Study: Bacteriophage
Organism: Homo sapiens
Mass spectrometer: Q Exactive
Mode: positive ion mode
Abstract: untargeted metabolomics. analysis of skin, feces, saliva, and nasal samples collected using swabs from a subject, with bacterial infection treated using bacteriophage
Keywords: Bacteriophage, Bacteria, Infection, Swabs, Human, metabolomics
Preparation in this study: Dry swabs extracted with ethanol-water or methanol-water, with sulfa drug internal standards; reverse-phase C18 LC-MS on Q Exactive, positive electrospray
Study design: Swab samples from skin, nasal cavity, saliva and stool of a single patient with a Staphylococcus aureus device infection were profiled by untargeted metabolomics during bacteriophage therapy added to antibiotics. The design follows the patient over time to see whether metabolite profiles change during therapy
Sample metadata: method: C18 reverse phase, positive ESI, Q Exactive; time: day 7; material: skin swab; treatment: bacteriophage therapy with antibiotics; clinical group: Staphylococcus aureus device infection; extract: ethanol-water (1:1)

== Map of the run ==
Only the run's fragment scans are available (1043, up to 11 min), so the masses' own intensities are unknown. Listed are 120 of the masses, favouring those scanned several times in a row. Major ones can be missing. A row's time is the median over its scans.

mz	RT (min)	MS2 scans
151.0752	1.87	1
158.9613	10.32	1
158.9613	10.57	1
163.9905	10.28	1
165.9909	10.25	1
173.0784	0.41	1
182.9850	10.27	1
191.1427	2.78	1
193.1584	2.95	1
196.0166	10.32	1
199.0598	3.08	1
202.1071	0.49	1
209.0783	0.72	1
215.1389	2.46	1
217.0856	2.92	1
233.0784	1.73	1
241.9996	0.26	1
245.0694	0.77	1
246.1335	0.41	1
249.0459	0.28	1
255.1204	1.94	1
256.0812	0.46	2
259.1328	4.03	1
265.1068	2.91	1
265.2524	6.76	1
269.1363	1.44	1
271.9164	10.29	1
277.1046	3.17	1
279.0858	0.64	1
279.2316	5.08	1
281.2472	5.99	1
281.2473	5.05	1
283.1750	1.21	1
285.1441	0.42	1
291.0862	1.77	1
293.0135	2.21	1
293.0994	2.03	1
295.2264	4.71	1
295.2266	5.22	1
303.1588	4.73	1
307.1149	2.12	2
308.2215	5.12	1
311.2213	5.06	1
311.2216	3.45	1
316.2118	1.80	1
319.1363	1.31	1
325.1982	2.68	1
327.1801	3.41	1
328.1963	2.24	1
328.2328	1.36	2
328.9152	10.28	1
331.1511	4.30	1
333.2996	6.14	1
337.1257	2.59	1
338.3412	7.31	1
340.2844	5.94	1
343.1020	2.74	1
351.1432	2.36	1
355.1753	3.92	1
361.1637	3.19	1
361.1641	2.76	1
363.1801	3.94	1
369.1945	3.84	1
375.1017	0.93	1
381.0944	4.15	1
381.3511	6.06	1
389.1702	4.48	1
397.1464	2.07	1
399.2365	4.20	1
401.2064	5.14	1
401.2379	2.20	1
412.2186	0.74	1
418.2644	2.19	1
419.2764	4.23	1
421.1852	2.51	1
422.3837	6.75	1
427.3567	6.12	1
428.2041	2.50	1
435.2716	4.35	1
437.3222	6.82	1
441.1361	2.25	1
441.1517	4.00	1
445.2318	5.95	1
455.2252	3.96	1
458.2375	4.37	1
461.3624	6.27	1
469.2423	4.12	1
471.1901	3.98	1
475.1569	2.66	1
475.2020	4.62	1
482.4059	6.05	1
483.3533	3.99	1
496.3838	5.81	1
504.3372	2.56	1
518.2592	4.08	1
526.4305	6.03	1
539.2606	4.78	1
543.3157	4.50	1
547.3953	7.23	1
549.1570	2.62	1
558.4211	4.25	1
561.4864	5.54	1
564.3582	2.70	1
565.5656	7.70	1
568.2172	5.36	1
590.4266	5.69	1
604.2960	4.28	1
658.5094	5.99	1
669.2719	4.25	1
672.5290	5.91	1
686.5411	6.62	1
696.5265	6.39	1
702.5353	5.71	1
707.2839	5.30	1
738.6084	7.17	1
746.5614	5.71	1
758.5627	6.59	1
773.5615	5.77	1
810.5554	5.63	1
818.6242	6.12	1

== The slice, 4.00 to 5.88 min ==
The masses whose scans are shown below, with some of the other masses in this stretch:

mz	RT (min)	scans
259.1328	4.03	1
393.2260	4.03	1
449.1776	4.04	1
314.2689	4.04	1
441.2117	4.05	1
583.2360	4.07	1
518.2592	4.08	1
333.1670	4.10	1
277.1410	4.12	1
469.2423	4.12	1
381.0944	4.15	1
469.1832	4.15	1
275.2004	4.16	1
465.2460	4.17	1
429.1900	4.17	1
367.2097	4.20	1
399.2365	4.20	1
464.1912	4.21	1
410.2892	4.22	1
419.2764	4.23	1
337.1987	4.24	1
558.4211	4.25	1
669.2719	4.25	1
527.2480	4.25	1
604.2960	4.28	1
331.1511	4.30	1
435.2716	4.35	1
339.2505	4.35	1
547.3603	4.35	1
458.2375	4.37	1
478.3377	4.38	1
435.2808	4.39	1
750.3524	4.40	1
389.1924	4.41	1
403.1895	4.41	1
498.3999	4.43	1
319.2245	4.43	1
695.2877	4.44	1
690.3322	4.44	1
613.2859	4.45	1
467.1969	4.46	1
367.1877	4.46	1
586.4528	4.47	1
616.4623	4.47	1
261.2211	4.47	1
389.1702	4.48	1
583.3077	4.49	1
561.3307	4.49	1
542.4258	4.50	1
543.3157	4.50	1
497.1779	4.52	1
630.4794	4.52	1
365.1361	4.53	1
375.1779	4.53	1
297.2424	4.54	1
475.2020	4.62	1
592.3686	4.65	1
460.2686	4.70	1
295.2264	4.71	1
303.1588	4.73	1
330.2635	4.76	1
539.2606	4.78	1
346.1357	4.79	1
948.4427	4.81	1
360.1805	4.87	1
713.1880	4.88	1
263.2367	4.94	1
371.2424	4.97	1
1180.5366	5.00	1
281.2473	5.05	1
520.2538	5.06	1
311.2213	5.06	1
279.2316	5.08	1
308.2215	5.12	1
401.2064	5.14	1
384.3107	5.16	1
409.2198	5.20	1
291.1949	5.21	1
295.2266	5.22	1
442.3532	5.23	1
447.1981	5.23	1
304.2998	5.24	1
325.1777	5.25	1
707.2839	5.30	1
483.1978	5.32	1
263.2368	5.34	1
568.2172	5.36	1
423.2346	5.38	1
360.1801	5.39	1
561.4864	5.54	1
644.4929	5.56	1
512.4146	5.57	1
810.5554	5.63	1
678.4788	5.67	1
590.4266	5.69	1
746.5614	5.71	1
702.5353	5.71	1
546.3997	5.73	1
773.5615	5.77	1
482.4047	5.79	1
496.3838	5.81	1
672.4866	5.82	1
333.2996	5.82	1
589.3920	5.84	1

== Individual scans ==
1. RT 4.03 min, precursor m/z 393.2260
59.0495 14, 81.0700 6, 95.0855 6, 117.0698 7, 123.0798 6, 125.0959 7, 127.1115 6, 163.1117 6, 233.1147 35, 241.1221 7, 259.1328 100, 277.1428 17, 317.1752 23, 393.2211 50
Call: Small ions: 163.1117 C11H15O+, 127.1115 C8H15O+, 125.0959 C8H13O+, 117.0698 C9H9+, 95.0855 C7H11+, 81.0700 C6H9+, 59.0495 C3H7O+.

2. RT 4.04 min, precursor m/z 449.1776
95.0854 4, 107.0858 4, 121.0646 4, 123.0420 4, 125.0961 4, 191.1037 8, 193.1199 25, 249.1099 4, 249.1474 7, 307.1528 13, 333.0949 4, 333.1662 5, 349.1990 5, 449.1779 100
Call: Best ion formula, uncertain: C21H30NaO9+.
Annotated peaks:
- 449.1779: precursor
- 349.1990: C18H30NaO5+ (loss of C3O4)
- 333.1662: C17H26NaO5+
- 333.0949: C15H18NaO7+
- 249.1099: C12H18NaO4+
- 193.1199: C10H18NaO2+
- 191.1037: C10H16NaO2+
- 125.0961: C8H13O+
- 123.0420: C5H8NaO2+
- 121.0646: C8H9O+
- 107.0858: C8H11+
- 95.0854: C7H11+

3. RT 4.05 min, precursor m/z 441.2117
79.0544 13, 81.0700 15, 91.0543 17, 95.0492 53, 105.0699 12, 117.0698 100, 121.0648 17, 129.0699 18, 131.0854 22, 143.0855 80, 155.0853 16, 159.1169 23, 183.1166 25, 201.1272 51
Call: Likely formula C22H32O9 ([M+H]+, ion C22H33O9+).
Annotated peaks:
- 201.1272: C14H17O+
- 183.1166: C14H15+
- 159.1169: C12H15+
- 155.0853: C12H11+
- 143.0855: C11H11+
- 131.0854: C10H11+
- 129.0699: C10H9+
- 121.0648: C8H9O+
- 117.0698: C9H9+
- 105.0699: C8H9+
- 95.0492: C6H7O+
- 91.0543: C7H7+
- 81.0700: C6H9+
- 79.0544: C6H7+

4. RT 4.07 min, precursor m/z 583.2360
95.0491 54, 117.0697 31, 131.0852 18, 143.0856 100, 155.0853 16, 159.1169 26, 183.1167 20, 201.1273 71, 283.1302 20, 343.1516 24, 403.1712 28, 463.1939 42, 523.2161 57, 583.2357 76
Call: Best ion formula, uncertain: C26H40NaO13+.
Annotated peaks:
- 583.2357: precursor
- 463.1939: C22H32NaO9+
- 343.1516: C18H24NaO5+
- 283.1302: C16H20NaO3+
- 201.1273: C14H17O+
- 183.1167: C14H15+
- 159.1169: C12H15+
- 155.0853: C12H11+
- 143.0856: C11H11+
- 131.0852: C10H11+
- 117.0697: C9H9+
- 95.0491: C6H7O+

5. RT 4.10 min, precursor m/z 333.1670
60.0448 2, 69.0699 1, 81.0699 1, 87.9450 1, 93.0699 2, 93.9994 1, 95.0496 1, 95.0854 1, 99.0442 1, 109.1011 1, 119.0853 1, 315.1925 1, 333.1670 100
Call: Best ion formula, uncertain: C17H26NaO5+.
Annotated peaks:
- 333.1670: precursor
- 119.0853: C9H11+
- 109.1011: C8H13+
- 99.0442: C5H7O2+
- 95.0854: C7H11+
- 95.0496: C6H7O+
- 93.0699: C7H9+
- 81.0699: C6H9+
- 69.0699: C5H9+

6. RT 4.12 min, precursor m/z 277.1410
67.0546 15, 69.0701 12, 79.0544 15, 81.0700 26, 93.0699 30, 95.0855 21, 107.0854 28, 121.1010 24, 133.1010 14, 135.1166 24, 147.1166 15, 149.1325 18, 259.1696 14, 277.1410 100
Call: Likely formula C14H22O4 ([M+Na]+, ion C14H22NaO4+).
Annotated peaks:
- 277.1410: precursor
- 149.1325: C11H17+
- 147.1166: C11H15+
- 135.1166: C10H15+
- 133.1010: C10H13+
- 121.1010: C9H13+
- 107.0854: C8H11+
- 95.0855: C7H11+
- 93.0699: C7H9+
- 81.0700: C6H9+
- 79.0544: C6H7+
- 69.0701: C5H9+
- 67.0546: C5H7+

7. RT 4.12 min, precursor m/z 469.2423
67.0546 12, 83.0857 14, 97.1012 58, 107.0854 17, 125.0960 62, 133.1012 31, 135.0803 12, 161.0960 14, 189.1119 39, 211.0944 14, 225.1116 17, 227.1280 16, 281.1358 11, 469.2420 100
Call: Best ion formula, uncertain: C24H37O9+.
Annotated peaks:
- 469.2420: precursor
- 227.1280: C12H19O4+
- 225.1116: C12H17O4+
- 189.1119: C9H17O4+
- 161.0960: C11H13O+
- 135.0803: C9H11O+
- 133.1012: C10H13+
- 125.0960: C8H13O+
- 107.0854: C8H11+
- 97.1012: C7H13+
- 83.0857: C6H11+
- 67.0546: C5H7+

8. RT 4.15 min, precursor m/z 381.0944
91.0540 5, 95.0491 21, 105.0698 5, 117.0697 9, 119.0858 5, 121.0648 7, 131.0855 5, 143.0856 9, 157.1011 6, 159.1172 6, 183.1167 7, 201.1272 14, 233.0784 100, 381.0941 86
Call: Likely formula C19H18O7 ([M+Na]+, ion C19H18NaO7+). This scan alone may not settle the call.
Annotated peaks:
- 381.0941: precursor
- 233.0784: C11H14NaO4+
- 183.1167: C14H15+
- 159.1172: C12H15+
- 157.1011: C12H13+
- 143.0856: C11H11+
- 131.0855: C10H11+
- 121.0648: C8H9O+
- 119.0858: C9H11+
- 117.0697: C9H9+
- 105.0698: C8H9+
- 95.0491: C6H7O+
- 91.0540: C7H7+

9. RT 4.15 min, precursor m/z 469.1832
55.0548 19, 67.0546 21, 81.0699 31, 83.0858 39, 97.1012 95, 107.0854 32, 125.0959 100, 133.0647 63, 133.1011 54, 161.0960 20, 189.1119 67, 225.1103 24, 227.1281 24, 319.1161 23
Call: Small ions: 133.1011 C10H13+, 125.0959 C8H13O+, 107.0854 C8H11+, 97.1012 C7H13+, 83.0858 C6H11+, 81.0699 C6H9+, 67.0546 C5H7+. Ranked ion formulas (unconfirmed): C24H30NaO8+, score 0.18.

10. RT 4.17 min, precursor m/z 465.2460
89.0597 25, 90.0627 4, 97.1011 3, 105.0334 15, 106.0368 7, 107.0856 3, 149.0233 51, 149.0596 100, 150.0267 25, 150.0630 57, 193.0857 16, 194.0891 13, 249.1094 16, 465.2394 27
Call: Likely formula C23H38O8 ([M+Na]+, ion C23H38NaO8+). This scan alone may not settle the call.
Annotated peaks:
- 249.1094: C12H18NaO4+
- 193.0857: C11H13O3+
- 149.0596: C9H9O2+
- 149.0233: C8H5O3+
- 105.0334: C7H5O+
- 89.0597: C4H9O2+

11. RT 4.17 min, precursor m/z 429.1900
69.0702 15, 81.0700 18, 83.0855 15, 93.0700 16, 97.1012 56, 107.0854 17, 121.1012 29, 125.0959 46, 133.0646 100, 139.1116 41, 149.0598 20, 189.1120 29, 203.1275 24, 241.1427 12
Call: Best ion formula, uncertain: C24H29O7+. This scan alone may not settle the call.
Annotated peaks:
- 241.1427: C13H21O4+
- 203.1275: C10H19O4+
- 189.1120: C9H17O4+
- 149.0598: C9H9O2+
- 139.1116: C9H15O+
- 133.0646: C9H9O+
- 125.0959: C8H13O+
- 121.1012: C9H13+
- 107.0854: C8H11+
- 97.1012: C7H13+
- 93.0700: C7H9+
- 83.0855: C6H11+
- 81.0700: C6H9+
- 69.0702: C5H9+

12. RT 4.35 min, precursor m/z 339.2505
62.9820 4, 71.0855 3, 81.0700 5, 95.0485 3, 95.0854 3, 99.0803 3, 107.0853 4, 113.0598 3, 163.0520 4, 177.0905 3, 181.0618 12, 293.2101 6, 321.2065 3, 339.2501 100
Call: Best ion formula, uncertain: C18H36NaO4+.
Annotated peaks:
- 339.2501: precursor
- 113.0598: C6H9O2+
- 107.0853: C8H11+
- 99.0803: C6H11O+
- 95.0854: C7H11+
- 95.0485: C6H7O+
- 81.0700: C6H9+
- 71.0855: C5H11+
Ranked candidates for C18H36O4 [M+Na]+:
- 9,10-Dihydroxystearic acid, CCCCCCCCC(O)C(O)CCCCCCCC(=O)O, p=0.26
- other, p=0.74

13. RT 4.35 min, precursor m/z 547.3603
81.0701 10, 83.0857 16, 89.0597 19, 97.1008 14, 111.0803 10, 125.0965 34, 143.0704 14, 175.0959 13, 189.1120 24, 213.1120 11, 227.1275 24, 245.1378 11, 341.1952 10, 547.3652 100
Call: Small ions: 143.0704 C7H11O3+, 125.0965 C8H13O+, 111.0803 C7H11O+, 97.1008 C7H13+, 89.0597 C4H9O2+, 83.0857 C6H11+, 81.0701 C6H9+. Often a marker: 89.0597 (polyethylene glycol unit); isomers are possible. Ranked ion formulas (unconfirmed): C30H52NaO7+, score 0.16.

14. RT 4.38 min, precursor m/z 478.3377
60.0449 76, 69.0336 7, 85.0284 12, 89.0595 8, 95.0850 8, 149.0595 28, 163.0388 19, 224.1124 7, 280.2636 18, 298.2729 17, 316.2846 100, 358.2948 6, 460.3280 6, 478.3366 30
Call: Tentatively the lipid HexCer 18:0;O2 (C24H47NO8, [M+H]+).
Annotated peaks:
- 478.3366: precursor
- 460.3280: C24H46NO7+ (loss of H2O)
- 358.2948: C20H40NO4+
- 316.2846: C18H38NO3+
- 280.2636: C18H34NO+
- 224.1124: C8H18NO6+
- 163.0388: C9H7O3+
- 149.0595: C9H9O2+
- 95.0850: C7H11+
- 89.0595: C4H9O2+
- 85.0284: C4H5O2+
- 69.0336: C4H5O+
- 60.0449: C2H6NO+

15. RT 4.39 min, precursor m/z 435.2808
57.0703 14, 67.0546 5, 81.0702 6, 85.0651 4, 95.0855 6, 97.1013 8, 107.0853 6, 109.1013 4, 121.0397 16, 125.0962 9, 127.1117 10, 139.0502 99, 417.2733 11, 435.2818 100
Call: Small ions: 139.0502 C6H7N2O2+, 127.1117 C8H15O+, 125.0962 C8H13O+, 107.0853 C8H11+, 97.1013 C7H13+, 95.0855 C7H11+, 81.0702 C6H9+, 57.0703 C4H9+.

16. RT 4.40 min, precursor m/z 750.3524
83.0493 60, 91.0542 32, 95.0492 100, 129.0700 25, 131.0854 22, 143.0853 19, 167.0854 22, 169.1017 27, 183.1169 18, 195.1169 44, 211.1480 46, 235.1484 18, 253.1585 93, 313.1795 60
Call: Likely formula C34H52O17 ([M+NH4]+, ion C34H56NO17+).
Annotated peaks:
- 313.1795: C20H25O3+
- 253.1585: C18H21O+
- 235.1484: C18H19+
- 211.1480: C16H19+
- 195.1169: C15H15+
- 183.1169: C14H15+
- 169.1017: C13H13+
- 167.0854: C13H11+
- 143.0853: C11H11+
- 131.0854: C10H11+
- 129.0700: C10H9+
- 95.0492: C6H7O+
- 91.0542: C7H7+
- 83.0493: C5H7O+

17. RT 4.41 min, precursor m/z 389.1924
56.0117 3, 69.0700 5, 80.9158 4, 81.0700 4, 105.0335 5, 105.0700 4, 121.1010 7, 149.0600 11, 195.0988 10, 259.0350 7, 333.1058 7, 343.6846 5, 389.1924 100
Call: Best ion formula, uncertain: C20H30NaO6+. This scan alone may not settle the call.
Annotated peaks:
- 389.1924: precursor
- 195.0988: C9H16NaO3+
- 149.0600: C9H9O2+
- 121.1010: C9H13+
- 105.0700: C8H9+
- 105.0335: C7H5O+
- 81.0700: C6H9+
- 69.0700: C5H9+

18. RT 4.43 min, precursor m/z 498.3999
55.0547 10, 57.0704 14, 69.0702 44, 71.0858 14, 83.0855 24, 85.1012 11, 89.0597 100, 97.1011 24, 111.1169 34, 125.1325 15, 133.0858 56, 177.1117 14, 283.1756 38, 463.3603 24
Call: Likely formula C25H52O8 ([M+NH4]+, ion C25H56NO8+).
Annotated peaks:
- 283.1756: C12H27O7+
- 177.1117: C8H17O4+
- 133.0858: C6H13O3+
- 125.1325: C9H17+
- 111.1169: C8H15+
- 97.1011: C7H13+
- 89.0597: C4H9O2+
- 85.1012: C6H13+
- 83.0855: C6H11+
- 71.0858: C5H11+
- 69.0702: C5H9+
- 57.0704: C4H9+
- 55.0547: C4H7+
Ranked candidates for C25H52O8 [M+NH4]+:
- CCCCCCCCCCCC(O)COCCOCCOCCOCCOCCOCCO (in silico), p=0.10
- CCCCCCCCCCCOCCOCCOCCOCCOCCOCCOCCO, p=0.04
- other, p=0.86

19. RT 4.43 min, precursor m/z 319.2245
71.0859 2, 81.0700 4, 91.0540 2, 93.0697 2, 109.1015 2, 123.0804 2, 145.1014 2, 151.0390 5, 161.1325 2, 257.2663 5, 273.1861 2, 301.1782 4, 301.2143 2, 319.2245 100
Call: Ion formula C18H32NaO3+; adduct and structure open. Another ion of the same compound would help confirm this.
Annotated peaks:
- 319.2245: precursor
- 301.2143: C18H30NaO2+ (loss of H2O)
- 161.1325: C12H17+
- 145.1014: C11H13+
- 123.0804: C8H11O+
- 109.1015: C8H13+
- 93.0697: C7H9+
- 91.0540: C7H7+
- 81.0700: C6H9+
- 71.0859: C5H11+

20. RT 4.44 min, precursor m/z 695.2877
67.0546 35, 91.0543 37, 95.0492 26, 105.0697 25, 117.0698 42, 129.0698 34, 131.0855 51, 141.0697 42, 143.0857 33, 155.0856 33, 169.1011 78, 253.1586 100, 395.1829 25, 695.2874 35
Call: Likely formula C32H48O15 ([M+Na]+, ion C32H48NaO15+). Another ion of the same compound would help confirm this.
Annotated peaks:
- 695.2874: precursor
- 395.1829: C22H28NaO5+
- 253.1586: C18H21O+
- 169.1011: C13H13+
- 155.0856: C12H11+
- 143.0857: C11H11+
- 141.0697: C11H9+
- 131.0855: C10H11+
- 129.0698: C10H9+
- 117.0698: C9H9+
- 105.0697: C8H9+
- 95.0492: C6H7O+
- 91.0543: C7H7+
- 67.0546: C5H7+

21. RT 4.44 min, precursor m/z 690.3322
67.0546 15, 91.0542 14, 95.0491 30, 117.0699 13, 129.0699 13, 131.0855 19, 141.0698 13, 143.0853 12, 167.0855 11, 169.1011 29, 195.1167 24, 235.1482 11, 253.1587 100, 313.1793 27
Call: Elutes with scan 20, and the two masses fit one molecule, C32H48O15, as [M+Na]+ there and [M+NH4]+ here. So this ion is probably C32H52NO15+.
Annotated peaks:
- 313.1793: C20H25O3+
- 253.1587: C18H21O+
- 235.1482: C18H19+
- 195.1167: C15H15+
- 169.1011: C13H13+
- 167.0855: C13H11+
- 143.0853: C11H11+
- 141.0698: C11H9+
- 131.0855: C10H11+
- 129.0699: C10H9+
- 117.0699: C9H9+
- 95.0491: C6H7O+
- 91.0542: C7H7+
- 67.0546: C5H7+

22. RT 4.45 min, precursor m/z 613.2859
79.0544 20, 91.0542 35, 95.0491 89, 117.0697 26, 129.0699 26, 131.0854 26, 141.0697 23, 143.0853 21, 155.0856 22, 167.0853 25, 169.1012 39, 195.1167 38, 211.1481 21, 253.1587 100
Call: Ranked ion formulas (unconfirmed): C30H45O13+, score 0.54. Top candidate: [M+H]+ of C30H44O13. Under C30H45O13+: fragments: 253.1587 C18H21O+, 211.1481 C16H19+, 195.1167 C15H15+, 169.1012 C13H13+, 167.0853 C13H11+, 155.0856 C12H11+, 143.0853 C11H11+, 141.0697 C11H9+, 131.0854 C10H11+, 129.0699 C10H9+, 117.0697 C9H9+, 95.0491 C6H7O+, 91.0542 C7H7+, 79.0544 C6H7+. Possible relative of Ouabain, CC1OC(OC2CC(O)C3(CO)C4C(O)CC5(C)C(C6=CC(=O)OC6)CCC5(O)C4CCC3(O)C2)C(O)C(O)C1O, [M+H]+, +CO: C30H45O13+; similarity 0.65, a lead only.

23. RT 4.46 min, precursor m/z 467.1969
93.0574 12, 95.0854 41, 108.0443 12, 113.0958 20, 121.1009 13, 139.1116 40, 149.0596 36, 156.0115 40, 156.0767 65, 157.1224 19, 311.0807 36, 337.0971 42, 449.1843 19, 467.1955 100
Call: Best ion formula, uncertain: C21H31N4O6S+.
Annotated peaks:
- 467.1955: precursor
- 449.1843: C21H29N4O5S+ (loss of H2O)
- 337.0971: C14H17N4O4S+
- 311.0807: C12H15N4O4S+
- 157.1224: C9H17O2+
- 156.0767: C6H10N3O2+
- 156.0115: C6H6NO2S+
- 149.0596: C9H9O2+
- 139.1116: C9H15O+
- 121.1009: C9H13+
- 113.0958: C7H13O+
- 108.0443: C6H6NO+
- 95.0854: C7H11+
- 93.0574: C6H7N+•

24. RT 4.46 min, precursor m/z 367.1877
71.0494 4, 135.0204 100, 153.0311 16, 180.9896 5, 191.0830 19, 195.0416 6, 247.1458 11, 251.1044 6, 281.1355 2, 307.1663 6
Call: Likely formula C16H31O7P ([M+H]+, ion C16H32O7P+). Another ion of the same compound would help confirm this.
Annotated peaks:
- 307.1663: C14H28O5P+ (loss of C2H4O2)
- 251.1044: C10H20O5P+
- 247.1458: C12H24O3P+
- 195.0416: C6H12O5P+
- 191.0830: C8H16O3P+
- 180.9896: C4H6O6P+
- 153.0311: C4H10O4P+
- 135.0204: C4H8O3P+

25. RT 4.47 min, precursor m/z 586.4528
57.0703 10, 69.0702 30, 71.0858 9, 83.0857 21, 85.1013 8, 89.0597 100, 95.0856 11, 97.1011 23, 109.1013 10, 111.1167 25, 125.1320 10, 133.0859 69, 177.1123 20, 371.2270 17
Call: Likely formula C29H60O10 ([M+NH4]+, ion C29H64NO10+).
Annotated peaks:
- 371.2270: C16H35O9+
- 177.1123: C8H17O4+
- 133.0859: C6H13O3+
- 125.1320: C9H17+
- 111.1167: C8H15+
- 109.1013: C8H13+
- 97.1011: C7H13+
- 95.0856: C7H11+
- 89.0597: C4H9O2+
- 85.1013: C6H13+
- 83.0857: C6H11+
- 71.0858: C5H11+
- 69.0702: C5H9+
- 57.0703: C4H9+
Ranked candidates for C29H60O10 [M+NH4]+:
- CCCCCCCCCCCC(O)COCCOCCOCCOCCOCCOCCOCCOCCO (in silico), p=0.11
- CCCCCCCCCCCOCCOCCOCCOCCOCCOCCOCCOCCOCCO, p=0.05
- other, p=0.84

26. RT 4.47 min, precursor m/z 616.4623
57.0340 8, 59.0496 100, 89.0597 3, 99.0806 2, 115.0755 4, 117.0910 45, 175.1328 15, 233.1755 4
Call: Likely PPG (10), CC(O)COC(C)COC(C)COC(C)COC(C)COC(C)COC(C)COC(C)COC(C)COC(C)CO (C30H62O11, [M+NH4]+). Likely class: Organooxygen compounds.
Annotated peaks:
- 233.1755: C12H25O4+
- 175.1328: C9H19O3+
- 117.0910: C6H13O2+
- 115.0755: C6H11O2+
- 59.0496: C3H7O+
- 57.0340: C3H5O+
Ranked candidates for C30H62O11 [M+NH4]+:
- PPG (10), CC(O)COC(C)COC(C)COC(C)COC(C)COC(C)COC(C)COC(C)COC(C)COC(C)CO, p=0.81
- CC(O)COC(C)COC(C)COC(C)COC(C)COCC(C)OCC(C)OCC(C)OCC(C)OCC(C)O, p=0.06
- other, p=0.13

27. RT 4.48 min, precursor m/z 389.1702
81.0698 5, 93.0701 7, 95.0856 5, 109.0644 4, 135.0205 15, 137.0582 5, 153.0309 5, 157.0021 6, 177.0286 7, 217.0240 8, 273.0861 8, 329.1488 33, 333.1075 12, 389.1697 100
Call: Appears at about the same time as scan 24, and together they fit one molecule, C16H31O7P, as [M+H]+ there and [M+Na]+ here. So this ion is probably C16H31NaO7P+.
Annotated peaks:
- 389.1697: precursor
- 333.1075: C12H23NaO7P+ (loss of C4H8)
- 329.1488: C14H27NaO5P+ (loss of C2H4O2)
- 273.0861: C10H19NaO5P+
- 217.0240: C6H11NaO5P+
- 177.0286: C4H11NaO4P+
- 157.0021: C4H7NaO3P+
- 137.0582: C6H10NaO2+
- 109.0644: C7H9O+
- 95.0856: C7H11+
- 93.0701: C7H9+
- 81.0698: C6H9+

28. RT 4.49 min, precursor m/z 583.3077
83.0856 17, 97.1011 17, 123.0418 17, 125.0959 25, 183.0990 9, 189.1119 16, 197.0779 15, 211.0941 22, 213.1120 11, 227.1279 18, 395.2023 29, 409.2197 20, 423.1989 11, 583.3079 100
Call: Best ion formula, uncertain: C28H48NaO11+.
Annotated peaks:
- 583.3079: precursor
- 423.1989: C20H32NaO8+
- 409.2197: C20H34NaO7+
- 227.1279: C12H19O4+
- 213.1120: C11H17O4+
- 211.0941: C9H16NaO4+
- 197.0779: C8H14NaO4+
- 189.1119: C9H17O4+
- 183.0990: C8H16NaO3+
- 125.0959: C8H13O+
- 123.0418: C5H8NaO2+
- 97.1011: C7H13+
- 83.0856: C6H11+

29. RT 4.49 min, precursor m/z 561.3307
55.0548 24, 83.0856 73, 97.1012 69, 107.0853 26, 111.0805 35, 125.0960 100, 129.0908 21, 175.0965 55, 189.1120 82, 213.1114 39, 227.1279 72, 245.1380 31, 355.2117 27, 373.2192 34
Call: Small ions: 129.0908 C7H13O2+, 125.0960 C8H13O+, 111.0805 C7H11O+, 107.0853 C8H11+, 97.1012 C7H13+, 83.0856 C6H11+.

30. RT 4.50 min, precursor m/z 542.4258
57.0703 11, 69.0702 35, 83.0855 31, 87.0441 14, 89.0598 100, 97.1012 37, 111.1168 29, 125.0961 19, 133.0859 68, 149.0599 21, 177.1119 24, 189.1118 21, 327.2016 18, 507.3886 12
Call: Likely formula C27H56O9 ([M+NH4]+, ion C27H60NO9+). Likely class: Organooxygen compounds.
Annotated peaks:
- 507.3886: C27H55O8+ (loss of H2O + NH3)
- 327.2016: C14H31O8+
- 189.1118: C9H17O4+
- 177.1119: C8H17O4+
- 149.0599: C9H9O2+
- 133.0859: C6H13O3+
- 125.0961: C8H13O+
- 111.1168: C8H15+
- 97.1012: C7H13+
- 89.0598: C4H9O2+
- 87.0441: C4H7O2+
- 83.0855: C6H11+
- 69.0702: C5H9+
- 57.0703: C4H9+
Ranked candidates for C27H56O9 [M+NH4]+:
- CCCCCCCCCCCC(O)COCCOCCOCCOCCOCCOCCOCCO (in silico), p=0.09
- CCCCCCCCCCCCOCOCCOCCOCCOCCOCCOCCOCCO, p=0.05
- other, p=0.86

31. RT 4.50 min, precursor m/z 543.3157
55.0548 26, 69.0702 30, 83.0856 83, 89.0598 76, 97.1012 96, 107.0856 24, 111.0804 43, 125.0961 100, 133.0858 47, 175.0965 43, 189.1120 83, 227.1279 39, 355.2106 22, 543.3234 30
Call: Best ion formula, uncertain: C28H47O10+. This scan alone may not settle the call.
Annotated peaks:
- 355.2106: C19H31O6+
- 227.1279: C12H19O4+
- 189.1120: C9H17O4+
- 175.0965: C8H15O4+
- 133.0858: C6H13O3+
- 125.0961: C8H13O+
- 111.0804: C7H11O+
- 107.0856: C8H11+
- 97.1012: C7H13+
- 89.0598: C4H9O2+
- 83.0856: C6H11+
- 69.0702: C5H9+
- 55.0548: C4H7+

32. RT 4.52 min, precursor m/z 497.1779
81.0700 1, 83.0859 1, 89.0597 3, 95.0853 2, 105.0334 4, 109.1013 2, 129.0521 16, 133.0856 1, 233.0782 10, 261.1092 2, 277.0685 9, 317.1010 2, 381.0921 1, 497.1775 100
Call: Likely formula C25H30O9 ([M+Na]+, ion C25H30NaO9+).
Annotated peaks:
- 497.1775: precursor
- 317.1010: C17H17O6+
- 277.0685: C12H14NaO6+
- 261.1092: C13H18NaO4+
- 233.0782: C11H14NaO4+
- 133.0856: C6H13O3+
- 129.0521: C4H10NaO3+
- 109.1013: C8H13+
- 105.0334: C7H5O+
- 95.0853: C7H11+
- 89.0597: C4H9O2+
- 83.0859: C6H11+
- 81.0700: C6H9+

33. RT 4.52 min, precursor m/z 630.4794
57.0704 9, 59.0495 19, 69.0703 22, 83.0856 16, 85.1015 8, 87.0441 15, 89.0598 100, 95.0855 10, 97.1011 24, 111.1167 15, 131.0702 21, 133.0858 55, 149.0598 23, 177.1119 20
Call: Likely formula C31H64O11 ([M+NH4]+, ion C31H68NO11+).
Annotated peaks:
- 177.1119: C8H17O4+
- 149.0598: C9H9O2+
- 133.0858: C6H13O3+
- 131.0702: C6H11O3+
- 111.1167: C8H15+
- 97.1011: C7H13+
- 95.0855: C7H11+
- 89.0598: C4H9O2+
- 87.0441: C4H7O2+
- 85.1015: C6H13+
- 83.0856: C6H11+
- 69.0703: C5H9+
- 59.0495: C3H7O+
- 57.0704: C4H9+
Ranked candidates for C31H64O11 [M+NH4]+:
- CCCCCCCCCCCC(O)COCCOCCOCCOCCOCCOCCOCCOCCOCCO (in silico), p=0.07
- CCCCCCCCCCCOCCOCCOCCOCCOCCOCCOCCOCCOCCOCCO, p=0.03
- other, p=0.90

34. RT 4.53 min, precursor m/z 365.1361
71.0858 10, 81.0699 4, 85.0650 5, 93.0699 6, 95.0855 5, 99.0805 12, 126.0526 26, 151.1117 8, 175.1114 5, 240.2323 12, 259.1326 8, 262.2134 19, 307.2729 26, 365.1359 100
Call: Best ion formula, uncertain: C20H22NaO5+. This scan alone may not settle the call.
Annotated peaks:
- 365.1359: precursor
- 259.1326: C16H19O3+
- 175.1114: C12H15O+
- 151.1117: C10H15O+
- 99.0805: C6H11O+
- 95.0855: C7H11+
- 93.0699: C7H9+
- 85.0650: C5H9O+
- 81.0699: C6H9+
- 71.0858: C5H11+

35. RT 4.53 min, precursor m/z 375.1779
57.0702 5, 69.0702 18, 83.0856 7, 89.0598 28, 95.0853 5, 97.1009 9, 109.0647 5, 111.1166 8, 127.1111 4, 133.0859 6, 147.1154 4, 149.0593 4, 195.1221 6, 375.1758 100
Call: Best ion formula, uncertain: C19H28NaO6+. This scan alone may not settle the call.
Annotated peaks:
- 375.1758: precursor
- 195.1221: C8H19O5+
- 149.0593: C9H9O2+
- 133.0859: C6H13O3+
- 127.1111: C8H15O+
- 111.1166: C8H15+
- 109.0647: C7H9O+
- 97.1009: C7H13+
- 95.0853: C7H11+
- 89.0598: C4H9O2+
- 83.0856: C6H11+
- 69.0702: C5H9+
- 57.0702: C4H9+

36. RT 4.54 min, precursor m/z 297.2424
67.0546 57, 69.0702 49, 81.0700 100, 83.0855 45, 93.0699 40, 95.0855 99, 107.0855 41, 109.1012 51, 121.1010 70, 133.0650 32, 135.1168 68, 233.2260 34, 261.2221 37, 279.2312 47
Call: Ion formula C18H33O3+; adduct and structure open.
Annotated peaks:
- 279.2312: C18H31O2+ (loss of H2O)
- 261.2221: C18H29O+ (loss of 2 H2O)
- 233.2260: C17H29+ (loss of CH2O2 + H2O)
- 135.1168: C10H15+
- 133.0650: C9H9O+
- 121.1010: C9H13+
- 109.1012: C8H13+
- 107.0855: C8H11+
- 95.0855: C7H11+
- 93.0699: C7H9+
- 83.0855: C6H11+
- 81.0700: C6H9+
- 69.0702: C5H9+
- 67.0546: C5H7+

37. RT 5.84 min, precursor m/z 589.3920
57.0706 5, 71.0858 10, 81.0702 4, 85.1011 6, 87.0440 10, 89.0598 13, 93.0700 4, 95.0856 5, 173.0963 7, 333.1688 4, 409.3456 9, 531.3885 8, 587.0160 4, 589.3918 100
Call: Likely formula C29H58O10 ([M+Na]+, ion C29H58NaO10+). Likely class: Carboxylic acids and derivatives. Another ion of the same compound would help confirm this.
Annotated peaks:
- 589.3918: precursor
- 531.3885: C29H55O8+
- 173.0963: C12H13O+
- 95.0856: C7H11+
- 93.0700: C7H9+
- 89.0598: C4H9O2+
- 87.0440: C4H7O2+
- 85.1011: C6H13+
- 81.0702: C6H9+
- 71.0858: C5H11+
- 57.0706: C4H9+

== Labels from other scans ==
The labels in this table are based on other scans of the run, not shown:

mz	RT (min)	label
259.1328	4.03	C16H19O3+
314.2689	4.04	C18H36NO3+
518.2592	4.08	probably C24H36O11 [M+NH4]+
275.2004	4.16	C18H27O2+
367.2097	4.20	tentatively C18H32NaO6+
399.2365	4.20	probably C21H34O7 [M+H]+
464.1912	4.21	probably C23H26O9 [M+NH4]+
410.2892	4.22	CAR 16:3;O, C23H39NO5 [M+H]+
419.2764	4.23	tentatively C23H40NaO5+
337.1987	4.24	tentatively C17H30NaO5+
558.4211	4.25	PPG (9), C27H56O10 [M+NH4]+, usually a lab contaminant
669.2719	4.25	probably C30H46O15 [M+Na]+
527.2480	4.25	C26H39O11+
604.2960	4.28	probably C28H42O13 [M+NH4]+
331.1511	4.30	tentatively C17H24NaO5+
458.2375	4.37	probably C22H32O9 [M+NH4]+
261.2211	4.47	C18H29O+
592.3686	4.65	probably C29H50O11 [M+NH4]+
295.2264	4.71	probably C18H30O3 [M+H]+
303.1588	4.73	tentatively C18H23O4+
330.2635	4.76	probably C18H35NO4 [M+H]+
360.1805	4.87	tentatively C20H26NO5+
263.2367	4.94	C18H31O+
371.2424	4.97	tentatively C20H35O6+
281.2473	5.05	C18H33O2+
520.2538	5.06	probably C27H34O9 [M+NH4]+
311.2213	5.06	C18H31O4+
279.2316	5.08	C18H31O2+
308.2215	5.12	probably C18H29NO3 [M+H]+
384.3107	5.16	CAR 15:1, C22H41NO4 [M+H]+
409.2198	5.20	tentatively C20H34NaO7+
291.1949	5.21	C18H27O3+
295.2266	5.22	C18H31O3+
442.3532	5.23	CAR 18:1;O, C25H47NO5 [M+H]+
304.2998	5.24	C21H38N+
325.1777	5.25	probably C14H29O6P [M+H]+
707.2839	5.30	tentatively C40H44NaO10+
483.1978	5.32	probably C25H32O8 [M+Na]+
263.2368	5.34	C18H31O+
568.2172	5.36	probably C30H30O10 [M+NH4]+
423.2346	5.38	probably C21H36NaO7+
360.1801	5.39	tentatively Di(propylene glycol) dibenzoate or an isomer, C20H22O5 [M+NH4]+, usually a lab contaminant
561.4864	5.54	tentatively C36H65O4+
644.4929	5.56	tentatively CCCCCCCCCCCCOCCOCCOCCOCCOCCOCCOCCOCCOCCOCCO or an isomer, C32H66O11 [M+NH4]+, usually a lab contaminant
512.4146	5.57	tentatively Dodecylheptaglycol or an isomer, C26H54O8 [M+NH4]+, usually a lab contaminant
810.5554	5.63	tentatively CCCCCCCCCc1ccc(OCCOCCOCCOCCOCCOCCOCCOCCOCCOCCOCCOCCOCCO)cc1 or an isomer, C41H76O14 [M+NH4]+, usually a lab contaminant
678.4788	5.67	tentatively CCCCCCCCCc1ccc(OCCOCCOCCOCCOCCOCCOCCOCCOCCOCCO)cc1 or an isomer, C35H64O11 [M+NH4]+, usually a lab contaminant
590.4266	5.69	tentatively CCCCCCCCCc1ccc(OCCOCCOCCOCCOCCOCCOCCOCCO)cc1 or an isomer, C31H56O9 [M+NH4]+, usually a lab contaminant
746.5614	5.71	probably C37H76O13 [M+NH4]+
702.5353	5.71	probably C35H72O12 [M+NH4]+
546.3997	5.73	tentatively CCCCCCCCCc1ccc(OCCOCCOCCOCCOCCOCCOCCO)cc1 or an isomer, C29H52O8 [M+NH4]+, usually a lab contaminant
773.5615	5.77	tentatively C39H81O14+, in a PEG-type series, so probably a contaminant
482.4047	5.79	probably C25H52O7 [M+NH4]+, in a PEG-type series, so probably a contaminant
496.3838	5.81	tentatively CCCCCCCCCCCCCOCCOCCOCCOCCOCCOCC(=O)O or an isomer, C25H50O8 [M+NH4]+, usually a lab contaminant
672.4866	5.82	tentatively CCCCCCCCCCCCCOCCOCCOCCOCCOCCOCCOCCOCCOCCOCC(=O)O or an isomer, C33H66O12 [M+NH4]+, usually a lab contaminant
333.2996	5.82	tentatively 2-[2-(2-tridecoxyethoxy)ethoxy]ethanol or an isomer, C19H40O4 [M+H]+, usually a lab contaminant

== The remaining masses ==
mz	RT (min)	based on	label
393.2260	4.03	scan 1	unassigned
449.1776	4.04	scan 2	tentatively C21H30NaO9+
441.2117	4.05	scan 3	probably C22H32O9 [M+H]+
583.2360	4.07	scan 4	tentatively C26H40NaO13+
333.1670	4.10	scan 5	tentatively C17H26NaO5+
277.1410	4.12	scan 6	probably C14H22O4 [M+Na]+
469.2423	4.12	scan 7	tentatively C24H37O9+
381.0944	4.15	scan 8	probably C19H18O7 [M+Na]+
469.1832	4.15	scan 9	unassigned
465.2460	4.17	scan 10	probably C23H38O8 [M+Na]+
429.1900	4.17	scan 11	tentatively C24H29O7+
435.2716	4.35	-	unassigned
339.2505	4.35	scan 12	tentatively C18H36NaO4+
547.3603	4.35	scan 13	unassigned
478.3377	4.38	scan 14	tentatively HexCer 18:0;O2, C24H47NO8 [M+H]+
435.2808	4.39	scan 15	unassigned
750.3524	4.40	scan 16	probably C34H52O17 [M+NH4]+
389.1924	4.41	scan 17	tentatively C20H30NaO6+
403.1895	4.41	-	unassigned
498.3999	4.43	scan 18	probably C25H52O8 [M+NH4]+, in a PEG-type series, so probably a contaminant
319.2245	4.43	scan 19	probably C18H32NaO3+
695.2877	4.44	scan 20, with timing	probably [M+Na]+ of the molecule that gives 690.3322 (C32H48O15)
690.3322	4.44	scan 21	probably C32H48O15 [M+NH4]+
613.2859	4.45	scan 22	unassigned
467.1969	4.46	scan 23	tentatively C21H31N4O6S+
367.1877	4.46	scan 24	probably C16H31O7P [M+H]+
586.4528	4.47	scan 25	probably C29H60O10 [M+NH4]+, in a PEG-type series, so probably a contaminant
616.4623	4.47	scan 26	likely PPG (10), C30H62O11 [M+NH4]+, usually a lab contaminant
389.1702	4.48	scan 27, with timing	probably [M+Na]+ of the molecule that gives 367.1877 (C16H31O7P)
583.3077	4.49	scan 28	tentatively C28H48NaO11+
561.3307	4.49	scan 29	unassigned
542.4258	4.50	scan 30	probably C27H56O9 [M+NH4]+, in a PEG-type series, so probably a contaminant
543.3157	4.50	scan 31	tentatively C28H47O10+
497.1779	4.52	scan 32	probably C25H30O9 [M+Na]+
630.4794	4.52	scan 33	probably C31H64O11 [M+NH4]+, in a PEG-type series, so probably a contaminant
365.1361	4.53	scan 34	tentatively C20H22NaO5+
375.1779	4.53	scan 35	tentatively C19H28NaO6+
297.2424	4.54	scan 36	C18H33O3+
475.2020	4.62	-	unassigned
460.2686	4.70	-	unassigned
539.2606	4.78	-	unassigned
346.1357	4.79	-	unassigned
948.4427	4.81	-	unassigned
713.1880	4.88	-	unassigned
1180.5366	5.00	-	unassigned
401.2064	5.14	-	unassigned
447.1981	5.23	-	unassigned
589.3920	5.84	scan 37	probably C29H58O10 [M+Na]+

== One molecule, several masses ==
- At 4.44 min, 2 masses probably come from one molecule, C32H48O15: 690.3322 [M+NH4]+ and 695.2877 [M+Na]+.
- At 4.46 min, 2 masses probably come from one molecule, C16H31O7P: 367.1877 [M+H]+ and 389.1702 [M+Na]+.